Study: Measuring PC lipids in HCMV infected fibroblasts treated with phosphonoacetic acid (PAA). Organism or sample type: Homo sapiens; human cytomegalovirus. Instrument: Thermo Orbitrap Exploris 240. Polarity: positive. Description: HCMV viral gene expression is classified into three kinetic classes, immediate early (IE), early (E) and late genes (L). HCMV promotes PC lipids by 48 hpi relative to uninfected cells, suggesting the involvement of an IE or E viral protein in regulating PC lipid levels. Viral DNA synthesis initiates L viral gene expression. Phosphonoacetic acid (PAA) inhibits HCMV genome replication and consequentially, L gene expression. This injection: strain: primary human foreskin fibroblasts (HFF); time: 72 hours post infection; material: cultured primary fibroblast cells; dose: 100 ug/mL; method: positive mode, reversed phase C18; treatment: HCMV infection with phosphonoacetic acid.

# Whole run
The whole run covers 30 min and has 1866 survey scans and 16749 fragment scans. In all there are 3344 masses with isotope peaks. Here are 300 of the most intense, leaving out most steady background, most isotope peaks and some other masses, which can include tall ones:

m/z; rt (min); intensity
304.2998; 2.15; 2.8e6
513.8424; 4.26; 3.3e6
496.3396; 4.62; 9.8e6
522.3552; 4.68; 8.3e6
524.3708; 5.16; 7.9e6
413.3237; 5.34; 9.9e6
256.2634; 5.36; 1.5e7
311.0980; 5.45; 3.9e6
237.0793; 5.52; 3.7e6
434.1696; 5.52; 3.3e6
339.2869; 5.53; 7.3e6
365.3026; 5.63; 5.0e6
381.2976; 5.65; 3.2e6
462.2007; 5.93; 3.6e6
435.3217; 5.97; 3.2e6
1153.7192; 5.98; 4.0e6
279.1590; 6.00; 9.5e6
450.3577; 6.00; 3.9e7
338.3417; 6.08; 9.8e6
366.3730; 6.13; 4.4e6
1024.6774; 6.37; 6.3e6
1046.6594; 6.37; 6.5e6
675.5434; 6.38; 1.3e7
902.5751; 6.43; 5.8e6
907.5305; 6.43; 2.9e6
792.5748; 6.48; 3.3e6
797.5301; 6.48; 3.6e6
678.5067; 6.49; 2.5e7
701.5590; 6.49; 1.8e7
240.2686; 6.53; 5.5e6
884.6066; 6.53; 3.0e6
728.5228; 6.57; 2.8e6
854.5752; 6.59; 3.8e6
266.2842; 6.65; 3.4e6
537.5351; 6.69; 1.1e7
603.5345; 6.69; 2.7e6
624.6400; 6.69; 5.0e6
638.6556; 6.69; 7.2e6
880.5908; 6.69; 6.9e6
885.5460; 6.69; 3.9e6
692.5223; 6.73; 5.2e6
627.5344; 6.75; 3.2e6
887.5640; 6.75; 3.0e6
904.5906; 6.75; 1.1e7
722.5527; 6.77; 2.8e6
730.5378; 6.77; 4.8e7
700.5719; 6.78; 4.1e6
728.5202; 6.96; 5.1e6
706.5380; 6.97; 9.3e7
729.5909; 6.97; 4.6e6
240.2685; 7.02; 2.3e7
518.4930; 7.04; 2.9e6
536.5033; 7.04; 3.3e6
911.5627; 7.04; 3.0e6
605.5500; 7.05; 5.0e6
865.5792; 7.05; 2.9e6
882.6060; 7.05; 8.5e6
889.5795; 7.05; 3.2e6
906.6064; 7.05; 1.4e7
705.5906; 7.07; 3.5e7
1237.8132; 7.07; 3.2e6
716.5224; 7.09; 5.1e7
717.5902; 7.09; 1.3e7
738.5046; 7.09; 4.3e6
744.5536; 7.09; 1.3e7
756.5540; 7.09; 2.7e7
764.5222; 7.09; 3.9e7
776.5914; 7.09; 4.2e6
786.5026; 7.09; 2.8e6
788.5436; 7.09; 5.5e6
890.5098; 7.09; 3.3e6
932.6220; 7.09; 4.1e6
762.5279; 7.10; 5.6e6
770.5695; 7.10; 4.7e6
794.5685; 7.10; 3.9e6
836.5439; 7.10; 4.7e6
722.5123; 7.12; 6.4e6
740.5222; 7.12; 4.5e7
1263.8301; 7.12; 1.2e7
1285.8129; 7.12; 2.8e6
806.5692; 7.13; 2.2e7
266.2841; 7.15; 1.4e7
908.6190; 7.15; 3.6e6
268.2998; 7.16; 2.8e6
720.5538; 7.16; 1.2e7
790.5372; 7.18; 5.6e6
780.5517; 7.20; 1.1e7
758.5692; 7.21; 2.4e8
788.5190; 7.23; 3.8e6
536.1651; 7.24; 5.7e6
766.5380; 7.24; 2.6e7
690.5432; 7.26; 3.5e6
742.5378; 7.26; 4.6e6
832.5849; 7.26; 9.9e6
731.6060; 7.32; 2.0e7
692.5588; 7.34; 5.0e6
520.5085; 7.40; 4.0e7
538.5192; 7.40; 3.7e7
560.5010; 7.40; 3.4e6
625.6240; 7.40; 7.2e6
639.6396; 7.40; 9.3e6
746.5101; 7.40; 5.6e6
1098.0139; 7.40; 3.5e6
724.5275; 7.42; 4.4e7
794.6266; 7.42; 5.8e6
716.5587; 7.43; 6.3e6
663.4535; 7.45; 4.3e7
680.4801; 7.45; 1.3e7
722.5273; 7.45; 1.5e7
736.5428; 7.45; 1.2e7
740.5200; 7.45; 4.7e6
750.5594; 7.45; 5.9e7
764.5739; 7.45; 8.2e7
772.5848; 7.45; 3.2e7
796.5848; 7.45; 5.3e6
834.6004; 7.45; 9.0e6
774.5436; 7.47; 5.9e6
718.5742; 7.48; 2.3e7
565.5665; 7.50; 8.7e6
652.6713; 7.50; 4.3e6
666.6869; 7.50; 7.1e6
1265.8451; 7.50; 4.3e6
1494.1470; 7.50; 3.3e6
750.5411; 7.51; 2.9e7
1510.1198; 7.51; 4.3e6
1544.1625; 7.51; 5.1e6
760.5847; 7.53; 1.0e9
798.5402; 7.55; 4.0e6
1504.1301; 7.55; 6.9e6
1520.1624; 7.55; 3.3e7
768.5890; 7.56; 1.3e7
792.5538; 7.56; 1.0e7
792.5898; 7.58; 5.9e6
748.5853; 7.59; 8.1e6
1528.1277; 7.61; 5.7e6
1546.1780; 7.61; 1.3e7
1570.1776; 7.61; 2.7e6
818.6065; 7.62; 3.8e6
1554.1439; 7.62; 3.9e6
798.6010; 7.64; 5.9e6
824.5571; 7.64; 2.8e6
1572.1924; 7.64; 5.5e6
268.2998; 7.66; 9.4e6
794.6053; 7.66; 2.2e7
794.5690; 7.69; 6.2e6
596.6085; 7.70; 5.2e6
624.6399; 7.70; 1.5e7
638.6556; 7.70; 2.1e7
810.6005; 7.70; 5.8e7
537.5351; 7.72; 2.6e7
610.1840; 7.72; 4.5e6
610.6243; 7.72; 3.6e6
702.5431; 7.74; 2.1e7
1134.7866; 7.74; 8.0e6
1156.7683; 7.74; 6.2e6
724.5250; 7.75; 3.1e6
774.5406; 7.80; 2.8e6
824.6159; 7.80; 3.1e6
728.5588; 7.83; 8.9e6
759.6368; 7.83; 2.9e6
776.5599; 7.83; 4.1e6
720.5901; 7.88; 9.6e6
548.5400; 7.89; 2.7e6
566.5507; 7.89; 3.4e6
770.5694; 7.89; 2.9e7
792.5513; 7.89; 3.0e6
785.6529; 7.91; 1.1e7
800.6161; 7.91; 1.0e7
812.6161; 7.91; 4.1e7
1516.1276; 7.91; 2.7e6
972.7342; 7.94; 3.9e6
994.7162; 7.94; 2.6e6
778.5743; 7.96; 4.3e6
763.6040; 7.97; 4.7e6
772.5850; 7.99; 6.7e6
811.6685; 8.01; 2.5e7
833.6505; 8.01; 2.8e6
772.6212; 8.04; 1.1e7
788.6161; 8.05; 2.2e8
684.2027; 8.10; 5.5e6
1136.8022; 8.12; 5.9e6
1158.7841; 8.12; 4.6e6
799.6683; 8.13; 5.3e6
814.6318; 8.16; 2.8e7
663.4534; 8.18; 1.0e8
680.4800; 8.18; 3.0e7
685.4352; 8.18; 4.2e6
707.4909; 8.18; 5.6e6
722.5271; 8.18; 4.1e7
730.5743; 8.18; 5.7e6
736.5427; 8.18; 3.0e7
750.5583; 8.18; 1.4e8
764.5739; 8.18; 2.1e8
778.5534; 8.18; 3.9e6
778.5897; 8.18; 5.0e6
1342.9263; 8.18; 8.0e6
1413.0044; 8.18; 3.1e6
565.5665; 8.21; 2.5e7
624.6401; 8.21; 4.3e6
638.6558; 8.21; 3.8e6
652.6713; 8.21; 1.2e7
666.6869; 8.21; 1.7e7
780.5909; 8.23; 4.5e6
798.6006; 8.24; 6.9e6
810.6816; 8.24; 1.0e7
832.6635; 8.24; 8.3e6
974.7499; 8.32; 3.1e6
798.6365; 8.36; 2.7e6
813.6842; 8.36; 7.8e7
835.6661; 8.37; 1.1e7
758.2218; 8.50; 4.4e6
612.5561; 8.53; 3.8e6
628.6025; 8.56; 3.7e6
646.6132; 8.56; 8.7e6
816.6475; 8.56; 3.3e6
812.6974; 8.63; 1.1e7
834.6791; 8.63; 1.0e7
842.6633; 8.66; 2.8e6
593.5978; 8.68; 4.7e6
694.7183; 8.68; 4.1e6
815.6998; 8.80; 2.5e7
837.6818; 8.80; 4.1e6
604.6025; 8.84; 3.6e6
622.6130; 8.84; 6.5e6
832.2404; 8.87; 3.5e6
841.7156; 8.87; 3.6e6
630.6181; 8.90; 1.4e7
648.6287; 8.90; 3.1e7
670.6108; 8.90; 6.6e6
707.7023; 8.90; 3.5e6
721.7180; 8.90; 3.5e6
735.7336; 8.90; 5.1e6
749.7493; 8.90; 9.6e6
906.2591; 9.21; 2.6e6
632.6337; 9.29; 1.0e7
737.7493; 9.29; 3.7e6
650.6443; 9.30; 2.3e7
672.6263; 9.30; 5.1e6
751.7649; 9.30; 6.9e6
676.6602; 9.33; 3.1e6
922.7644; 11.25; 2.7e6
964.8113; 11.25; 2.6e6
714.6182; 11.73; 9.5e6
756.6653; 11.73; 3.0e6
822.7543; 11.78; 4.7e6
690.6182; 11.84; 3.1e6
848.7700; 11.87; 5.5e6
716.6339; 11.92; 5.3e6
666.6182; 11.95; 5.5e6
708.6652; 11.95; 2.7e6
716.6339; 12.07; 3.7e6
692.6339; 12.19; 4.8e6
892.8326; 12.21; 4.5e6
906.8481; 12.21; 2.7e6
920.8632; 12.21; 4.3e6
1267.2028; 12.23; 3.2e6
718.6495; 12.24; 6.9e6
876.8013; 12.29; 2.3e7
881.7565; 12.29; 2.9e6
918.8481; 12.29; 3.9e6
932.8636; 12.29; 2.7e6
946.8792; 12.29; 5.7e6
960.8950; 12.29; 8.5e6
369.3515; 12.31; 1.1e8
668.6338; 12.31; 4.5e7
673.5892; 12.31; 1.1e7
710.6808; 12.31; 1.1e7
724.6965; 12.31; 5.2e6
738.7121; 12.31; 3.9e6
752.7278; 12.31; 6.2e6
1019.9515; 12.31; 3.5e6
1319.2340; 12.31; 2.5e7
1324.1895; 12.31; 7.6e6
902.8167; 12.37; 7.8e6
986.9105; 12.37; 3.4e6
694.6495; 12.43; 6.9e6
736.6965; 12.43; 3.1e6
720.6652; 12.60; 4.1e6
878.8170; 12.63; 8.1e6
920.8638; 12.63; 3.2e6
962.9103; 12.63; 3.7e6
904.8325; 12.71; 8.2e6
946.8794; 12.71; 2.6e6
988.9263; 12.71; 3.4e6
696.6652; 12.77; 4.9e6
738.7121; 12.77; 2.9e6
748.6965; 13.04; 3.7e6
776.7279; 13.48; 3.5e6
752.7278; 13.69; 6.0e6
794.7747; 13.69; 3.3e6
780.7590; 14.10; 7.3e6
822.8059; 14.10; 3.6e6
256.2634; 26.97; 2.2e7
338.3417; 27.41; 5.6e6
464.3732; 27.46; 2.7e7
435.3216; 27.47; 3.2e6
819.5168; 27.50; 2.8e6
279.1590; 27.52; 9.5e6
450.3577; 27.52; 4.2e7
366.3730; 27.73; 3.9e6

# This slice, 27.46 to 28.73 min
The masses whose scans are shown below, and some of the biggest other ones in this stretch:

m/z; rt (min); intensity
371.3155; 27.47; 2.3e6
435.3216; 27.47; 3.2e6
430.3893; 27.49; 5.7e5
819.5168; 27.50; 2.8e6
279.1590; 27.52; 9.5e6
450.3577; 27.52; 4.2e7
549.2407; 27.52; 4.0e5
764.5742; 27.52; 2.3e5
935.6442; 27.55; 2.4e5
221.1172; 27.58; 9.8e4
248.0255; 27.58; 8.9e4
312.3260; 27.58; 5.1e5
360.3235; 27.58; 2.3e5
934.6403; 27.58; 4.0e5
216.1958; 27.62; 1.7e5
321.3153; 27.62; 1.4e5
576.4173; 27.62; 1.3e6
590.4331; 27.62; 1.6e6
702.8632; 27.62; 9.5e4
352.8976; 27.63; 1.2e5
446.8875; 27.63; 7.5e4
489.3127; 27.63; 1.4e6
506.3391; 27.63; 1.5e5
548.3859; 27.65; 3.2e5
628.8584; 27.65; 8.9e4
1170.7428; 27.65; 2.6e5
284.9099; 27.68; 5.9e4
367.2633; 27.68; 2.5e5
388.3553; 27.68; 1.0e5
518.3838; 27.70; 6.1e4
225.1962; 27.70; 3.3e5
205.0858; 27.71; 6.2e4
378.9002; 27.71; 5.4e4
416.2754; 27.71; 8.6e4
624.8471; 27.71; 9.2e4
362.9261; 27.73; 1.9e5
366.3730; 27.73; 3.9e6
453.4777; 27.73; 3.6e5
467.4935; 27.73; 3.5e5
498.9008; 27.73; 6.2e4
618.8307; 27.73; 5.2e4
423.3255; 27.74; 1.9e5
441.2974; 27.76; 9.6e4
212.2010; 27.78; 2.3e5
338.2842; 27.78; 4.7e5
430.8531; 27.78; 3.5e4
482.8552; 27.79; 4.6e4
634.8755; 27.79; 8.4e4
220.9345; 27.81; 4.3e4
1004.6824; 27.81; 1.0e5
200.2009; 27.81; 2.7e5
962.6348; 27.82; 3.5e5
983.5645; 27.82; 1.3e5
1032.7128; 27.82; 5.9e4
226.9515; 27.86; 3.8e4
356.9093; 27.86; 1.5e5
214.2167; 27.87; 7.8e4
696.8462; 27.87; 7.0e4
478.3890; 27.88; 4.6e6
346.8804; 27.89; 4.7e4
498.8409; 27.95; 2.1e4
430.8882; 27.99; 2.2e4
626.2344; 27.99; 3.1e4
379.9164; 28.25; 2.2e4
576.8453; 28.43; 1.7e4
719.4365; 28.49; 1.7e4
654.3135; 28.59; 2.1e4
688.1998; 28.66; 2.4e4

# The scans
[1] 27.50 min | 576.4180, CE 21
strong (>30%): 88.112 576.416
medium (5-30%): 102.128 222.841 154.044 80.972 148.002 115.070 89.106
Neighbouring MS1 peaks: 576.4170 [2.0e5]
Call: Unknown.

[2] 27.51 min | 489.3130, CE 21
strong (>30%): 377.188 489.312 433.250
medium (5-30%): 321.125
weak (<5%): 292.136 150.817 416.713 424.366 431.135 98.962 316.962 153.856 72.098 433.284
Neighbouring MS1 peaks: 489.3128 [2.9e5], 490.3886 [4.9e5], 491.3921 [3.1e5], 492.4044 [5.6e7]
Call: Assigned product ions: 433.250 C25H38O4P+, 377.188 C21H30O4P+. Ion C29H46O4P+, likely [M+H]+ of C29H45O4P; structure open.
Structure candidates for C29H45O4P [M+H]+, most likely first:
  bis(2,4-ditert-butylphenyl) methyl phosphate, COP(=O)(Oc1ccc(C(C)(C)C)cc1C(C)(C)C)Oc1ccc(C(C)(C)C)cc1C(C)(C)C: 0.20
  something else: 0.80

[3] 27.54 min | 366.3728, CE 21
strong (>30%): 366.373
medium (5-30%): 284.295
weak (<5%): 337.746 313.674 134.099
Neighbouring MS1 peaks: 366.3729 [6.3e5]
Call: Ion formula C24H48NO+; adduct and structure open.

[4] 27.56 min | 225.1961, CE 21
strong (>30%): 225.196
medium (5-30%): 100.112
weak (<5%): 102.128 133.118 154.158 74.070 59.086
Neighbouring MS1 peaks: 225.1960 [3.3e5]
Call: Fragment formulas: 154.158 C10H20N+, 102.128 C6H16N+, 100.112 C6H14N+. Best ion formula, uncertain: C13H25N2O+.

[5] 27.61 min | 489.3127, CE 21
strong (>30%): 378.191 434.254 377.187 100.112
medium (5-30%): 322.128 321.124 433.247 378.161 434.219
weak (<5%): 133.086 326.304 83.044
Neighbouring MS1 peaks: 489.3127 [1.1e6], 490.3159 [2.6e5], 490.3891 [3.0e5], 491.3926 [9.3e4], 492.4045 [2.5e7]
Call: Ion formula C29H46O4P+; adduct and structure open. This scan alone may not settle the call. Much of the strong signal is not assigned to this ion.

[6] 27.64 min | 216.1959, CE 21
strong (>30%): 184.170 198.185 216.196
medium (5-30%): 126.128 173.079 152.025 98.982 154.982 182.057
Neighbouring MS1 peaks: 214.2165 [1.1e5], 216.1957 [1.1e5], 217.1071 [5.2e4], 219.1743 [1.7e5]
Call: Assigned ions: 198.185 C12H24NO+, 184.170 C11H22NO+. Ion C12H26NO2+, likely [M+H]+ of C12H25NO2; structure open.

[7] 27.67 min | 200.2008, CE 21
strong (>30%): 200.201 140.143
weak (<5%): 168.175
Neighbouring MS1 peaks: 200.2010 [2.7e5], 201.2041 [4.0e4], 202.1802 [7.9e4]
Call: Ion formula C12H26NO+; adduct and structure open.

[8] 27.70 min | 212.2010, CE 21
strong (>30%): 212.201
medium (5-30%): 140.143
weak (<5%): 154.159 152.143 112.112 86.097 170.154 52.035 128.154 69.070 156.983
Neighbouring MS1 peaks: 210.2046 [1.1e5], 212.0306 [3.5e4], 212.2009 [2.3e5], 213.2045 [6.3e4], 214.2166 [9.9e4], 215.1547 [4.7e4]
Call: Assigned product ions: 154.159 C10H20N+, 152.143 C10H18N+, 140.143 C9H18N+, 112.112 C7H14N+. Ion formula C13H26NO+; adduct and structure open.

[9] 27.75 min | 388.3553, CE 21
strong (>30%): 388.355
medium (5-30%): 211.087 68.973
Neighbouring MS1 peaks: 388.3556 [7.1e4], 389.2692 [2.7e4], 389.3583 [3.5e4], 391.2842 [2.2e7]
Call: Best ion formula, uncertain: C24H47NNaO+. This ion alone may not settle the call.

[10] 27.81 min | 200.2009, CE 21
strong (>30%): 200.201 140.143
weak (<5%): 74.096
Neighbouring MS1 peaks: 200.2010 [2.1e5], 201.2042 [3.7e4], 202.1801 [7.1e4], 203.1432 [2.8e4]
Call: Assigned product ions: 140.143 C9H18N+, 74.096 C4H12N+. Ion formula C12H26NO+; adduct and structure open.

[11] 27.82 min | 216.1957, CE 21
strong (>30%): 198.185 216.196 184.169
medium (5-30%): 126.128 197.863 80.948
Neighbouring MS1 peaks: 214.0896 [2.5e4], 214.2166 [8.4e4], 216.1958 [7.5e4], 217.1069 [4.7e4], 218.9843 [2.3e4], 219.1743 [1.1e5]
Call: Fragment formulas: 198.185 C12H24NO+, 184.169 C11H22NO+, 126.128 C8H16N+. Ion C12H26NO2+, likely [M+H]+ of C12H25NO2; structure open.

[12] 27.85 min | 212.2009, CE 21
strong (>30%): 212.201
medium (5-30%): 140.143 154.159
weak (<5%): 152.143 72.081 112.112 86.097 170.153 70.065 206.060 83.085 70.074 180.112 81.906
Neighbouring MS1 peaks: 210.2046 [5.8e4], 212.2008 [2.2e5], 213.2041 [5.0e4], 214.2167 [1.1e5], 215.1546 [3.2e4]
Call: Ion formula C13H26NO+; adduct and structure open.

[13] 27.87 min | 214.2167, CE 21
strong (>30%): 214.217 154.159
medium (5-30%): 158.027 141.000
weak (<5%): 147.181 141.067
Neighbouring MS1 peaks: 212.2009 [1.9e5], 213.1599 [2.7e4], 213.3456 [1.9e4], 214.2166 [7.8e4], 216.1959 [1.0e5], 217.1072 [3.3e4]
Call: Ion C13H28NO+, likely [M+H]+ of C13H27NO; structure open.

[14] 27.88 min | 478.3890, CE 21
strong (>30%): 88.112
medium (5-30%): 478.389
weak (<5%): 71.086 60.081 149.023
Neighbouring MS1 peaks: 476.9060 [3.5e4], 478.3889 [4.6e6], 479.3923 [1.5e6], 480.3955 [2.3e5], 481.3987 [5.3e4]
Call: Best ion formula, uncertain: C29H52NO4+.

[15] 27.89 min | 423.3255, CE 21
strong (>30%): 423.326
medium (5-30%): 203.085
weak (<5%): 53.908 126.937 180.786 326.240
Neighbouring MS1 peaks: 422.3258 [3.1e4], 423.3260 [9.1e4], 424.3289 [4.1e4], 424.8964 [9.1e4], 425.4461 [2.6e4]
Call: Ranked ion formulas (unconfirmed): C29H43O2+ 0.46.

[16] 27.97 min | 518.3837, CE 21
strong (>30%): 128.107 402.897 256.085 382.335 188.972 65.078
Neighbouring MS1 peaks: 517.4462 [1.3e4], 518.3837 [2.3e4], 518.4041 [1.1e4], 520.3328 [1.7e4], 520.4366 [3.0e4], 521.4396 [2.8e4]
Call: Best ion formula, uncertain: C31H52NO5+. Much of the strong signal is not assigned to this ion.

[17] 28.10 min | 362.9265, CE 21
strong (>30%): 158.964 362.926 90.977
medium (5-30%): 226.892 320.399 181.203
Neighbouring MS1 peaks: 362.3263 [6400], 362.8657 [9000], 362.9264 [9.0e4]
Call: Likely salt cluster ion.

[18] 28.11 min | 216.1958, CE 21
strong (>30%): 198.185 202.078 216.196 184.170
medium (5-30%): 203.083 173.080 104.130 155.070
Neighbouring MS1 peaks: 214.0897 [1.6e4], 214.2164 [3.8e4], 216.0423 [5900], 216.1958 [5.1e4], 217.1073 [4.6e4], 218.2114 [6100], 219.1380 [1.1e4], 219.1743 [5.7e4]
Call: Assigned ions: 198.185 C12H24NO+, 184.170 C11H22NO+. Ion formula C12H26NO2+; adduct and structure open.

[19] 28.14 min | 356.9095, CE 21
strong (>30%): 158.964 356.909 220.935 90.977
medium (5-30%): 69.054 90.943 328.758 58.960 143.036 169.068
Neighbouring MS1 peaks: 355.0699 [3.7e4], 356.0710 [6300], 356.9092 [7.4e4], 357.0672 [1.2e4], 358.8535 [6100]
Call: Likely inorganic or metal-containing ion.

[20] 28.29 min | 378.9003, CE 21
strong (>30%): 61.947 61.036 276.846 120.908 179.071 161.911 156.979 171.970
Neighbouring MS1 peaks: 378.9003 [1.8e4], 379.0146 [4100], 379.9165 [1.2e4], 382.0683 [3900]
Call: Likely inorganic or metal-containing ion.

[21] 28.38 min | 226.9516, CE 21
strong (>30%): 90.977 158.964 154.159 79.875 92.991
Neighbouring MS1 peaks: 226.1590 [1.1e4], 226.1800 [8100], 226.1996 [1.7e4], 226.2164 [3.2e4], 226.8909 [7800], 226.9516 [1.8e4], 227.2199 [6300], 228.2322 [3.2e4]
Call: Likely salt cluster ion. The spectrum may be mixed.

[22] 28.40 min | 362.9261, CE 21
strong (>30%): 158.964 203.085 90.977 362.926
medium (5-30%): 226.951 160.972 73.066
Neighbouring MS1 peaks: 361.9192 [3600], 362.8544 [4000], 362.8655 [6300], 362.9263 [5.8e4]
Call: Likely salt cluster ion.

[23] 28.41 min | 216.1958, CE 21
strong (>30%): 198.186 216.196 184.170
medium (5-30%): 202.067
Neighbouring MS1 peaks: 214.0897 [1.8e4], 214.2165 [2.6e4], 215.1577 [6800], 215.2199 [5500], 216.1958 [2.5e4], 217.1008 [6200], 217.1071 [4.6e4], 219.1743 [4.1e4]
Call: Assigned ions: 198.186 C12H24NO+, 184.170 C11H22NO+. Ion C12H26NO2+, likely [M+H]+ of C12H25NO2; structure open.

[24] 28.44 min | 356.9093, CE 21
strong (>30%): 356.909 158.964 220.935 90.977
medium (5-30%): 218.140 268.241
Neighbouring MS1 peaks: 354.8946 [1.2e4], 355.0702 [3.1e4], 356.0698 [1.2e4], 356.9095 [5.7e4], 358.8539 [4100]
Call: Likely inorganic or metal-containing ion.

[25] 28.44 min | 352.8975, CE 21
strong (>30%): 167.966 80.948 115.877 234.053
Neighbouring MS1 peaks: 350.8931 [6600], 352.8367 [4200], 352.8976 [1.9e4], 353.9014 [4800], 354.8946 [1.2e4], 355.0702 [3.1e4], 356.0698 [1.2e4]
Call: Likely inorganic or metal-containing ion.

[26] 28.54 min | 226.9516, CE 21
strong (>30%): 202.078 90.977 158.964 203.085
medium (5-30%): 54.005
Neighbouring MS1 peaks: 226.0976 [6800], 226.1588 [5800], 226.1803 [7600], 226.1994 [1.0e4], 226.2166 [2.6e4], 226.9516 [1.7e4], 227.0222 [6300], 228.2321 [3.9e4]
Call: Likely salt cluster ion.

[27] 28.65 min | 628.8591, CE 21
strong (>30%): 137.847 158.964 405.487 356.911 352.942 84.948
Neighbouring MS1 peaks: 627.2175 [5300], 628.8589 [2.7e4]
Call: Likely inorganic or metal-containing ion.

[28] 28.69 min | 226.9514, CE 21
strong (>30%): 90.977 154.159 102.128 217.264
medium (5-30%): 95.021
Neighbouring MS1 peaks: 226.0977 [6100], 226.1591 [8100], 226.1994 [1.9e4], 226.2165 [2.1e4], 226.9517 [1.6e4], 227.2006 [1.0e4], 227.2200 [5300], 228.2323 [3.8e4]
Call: Likely salt cluster ion. This scan alone may not settle the call.

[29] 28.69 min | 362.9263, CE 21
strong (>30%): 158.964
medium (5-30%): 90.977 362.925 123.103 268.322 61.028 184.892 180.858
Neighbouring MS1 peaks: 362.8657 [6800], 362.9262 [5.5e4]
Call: Likely salt cluster ion.

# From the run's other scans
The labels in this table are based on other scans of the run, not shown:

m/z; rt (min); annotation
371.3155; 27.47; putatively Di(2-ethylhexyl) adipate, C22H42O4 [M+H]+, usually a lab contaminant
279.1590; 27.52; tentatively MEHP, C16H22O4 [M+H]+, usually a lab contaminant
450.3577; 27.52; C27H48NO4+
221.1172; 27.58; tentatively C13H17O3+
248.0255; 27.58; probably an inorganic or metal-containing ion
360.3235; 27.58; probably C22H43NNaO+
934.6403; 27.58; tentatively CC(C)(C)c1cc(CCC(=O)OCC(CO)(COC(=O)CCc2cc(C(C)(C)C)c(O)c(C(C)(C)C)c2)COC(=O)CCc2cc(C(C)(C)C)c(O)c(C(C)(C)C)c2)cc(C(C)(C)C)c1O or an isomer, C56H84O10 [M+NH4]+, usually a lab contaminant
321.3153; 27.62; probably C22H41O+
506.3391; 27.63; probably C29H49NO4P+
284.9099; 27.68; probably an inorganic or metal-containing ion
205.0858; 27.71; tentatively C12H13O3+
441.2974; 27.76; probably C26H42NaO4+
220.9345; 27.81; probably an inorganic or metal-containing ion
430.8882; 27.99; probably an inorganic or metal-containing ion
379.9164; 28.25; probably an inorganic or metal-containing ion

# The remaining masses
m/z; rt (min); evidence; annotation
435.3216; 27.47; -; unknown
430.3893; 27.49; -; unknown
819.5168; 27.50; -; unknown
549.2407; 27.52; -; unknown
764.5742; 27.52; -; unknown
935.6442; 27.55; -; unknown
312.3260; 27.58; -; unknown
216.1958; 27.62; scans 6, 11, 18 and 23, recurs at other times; probably C12H25NO2 [M+H]+ (perhaps background, or a peak's tail)
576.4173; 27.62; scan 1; unknown
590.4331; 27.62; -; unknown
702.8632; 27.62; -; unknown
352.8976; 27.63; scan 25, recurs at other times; probably an inorganic or metal-containing ion (perhaps background, or a peak's tail)
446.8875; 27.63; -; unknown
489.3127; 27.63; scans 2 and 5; probably C29H45O4P [M+H]+
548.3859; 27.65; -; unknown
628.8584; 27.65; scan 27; probably an inorganic or metal-containing ion
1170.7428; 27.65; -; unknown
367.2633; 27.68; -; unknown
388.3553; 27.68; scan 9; tentatively C24H47NNaO+
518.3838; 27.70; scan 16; tentatively C31H52NO5+ (the spectrum may be mixed)
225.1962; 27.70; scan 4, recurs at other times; tentatively C13H25N2O+ (perhaps background, or a peak's tail)
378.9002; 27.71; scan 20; probably an inorganic or metal-containing ion
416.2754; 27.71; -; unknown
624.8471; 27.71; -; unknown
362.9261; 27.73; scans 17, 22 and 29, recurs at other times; probably a salt cluster ion (perhaps background, or a peak's tail)
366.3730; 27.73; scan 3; C24H48NO+
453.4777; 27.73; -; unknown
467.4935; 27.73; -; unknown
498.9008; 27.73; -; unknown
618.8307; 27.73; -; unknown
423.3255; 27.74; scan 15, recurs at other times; unknown (perhaps background, or a peak's tail)
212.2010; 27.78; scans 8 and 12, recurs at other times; C13H26NO+ (perhaps background, or a peak's tail)
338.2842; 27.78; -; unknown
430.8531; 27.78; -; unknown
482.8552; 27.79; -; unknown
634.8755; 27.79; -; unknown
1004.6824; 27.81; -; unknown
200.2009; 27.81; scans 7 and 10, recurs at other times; C12H26NO+ (perhaps background, or a peak's tail)
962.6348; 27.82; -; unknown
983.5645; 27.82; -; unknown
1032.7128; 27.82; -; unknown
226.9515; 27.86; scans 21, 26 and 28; probably a salt cluster ion
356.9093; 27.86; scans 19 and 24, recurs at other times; probably an inorganic or metal-containing ion (perhaps background, or a peak's tail)
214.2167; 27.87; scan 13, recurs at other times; probably C13H27NO [M+H]+ (perhaps background, or a peak's tail)
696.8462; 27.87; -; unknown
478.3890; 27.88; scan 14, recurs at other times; tentatively C29H52NO4+ (perhaps background, or a peak's tail)
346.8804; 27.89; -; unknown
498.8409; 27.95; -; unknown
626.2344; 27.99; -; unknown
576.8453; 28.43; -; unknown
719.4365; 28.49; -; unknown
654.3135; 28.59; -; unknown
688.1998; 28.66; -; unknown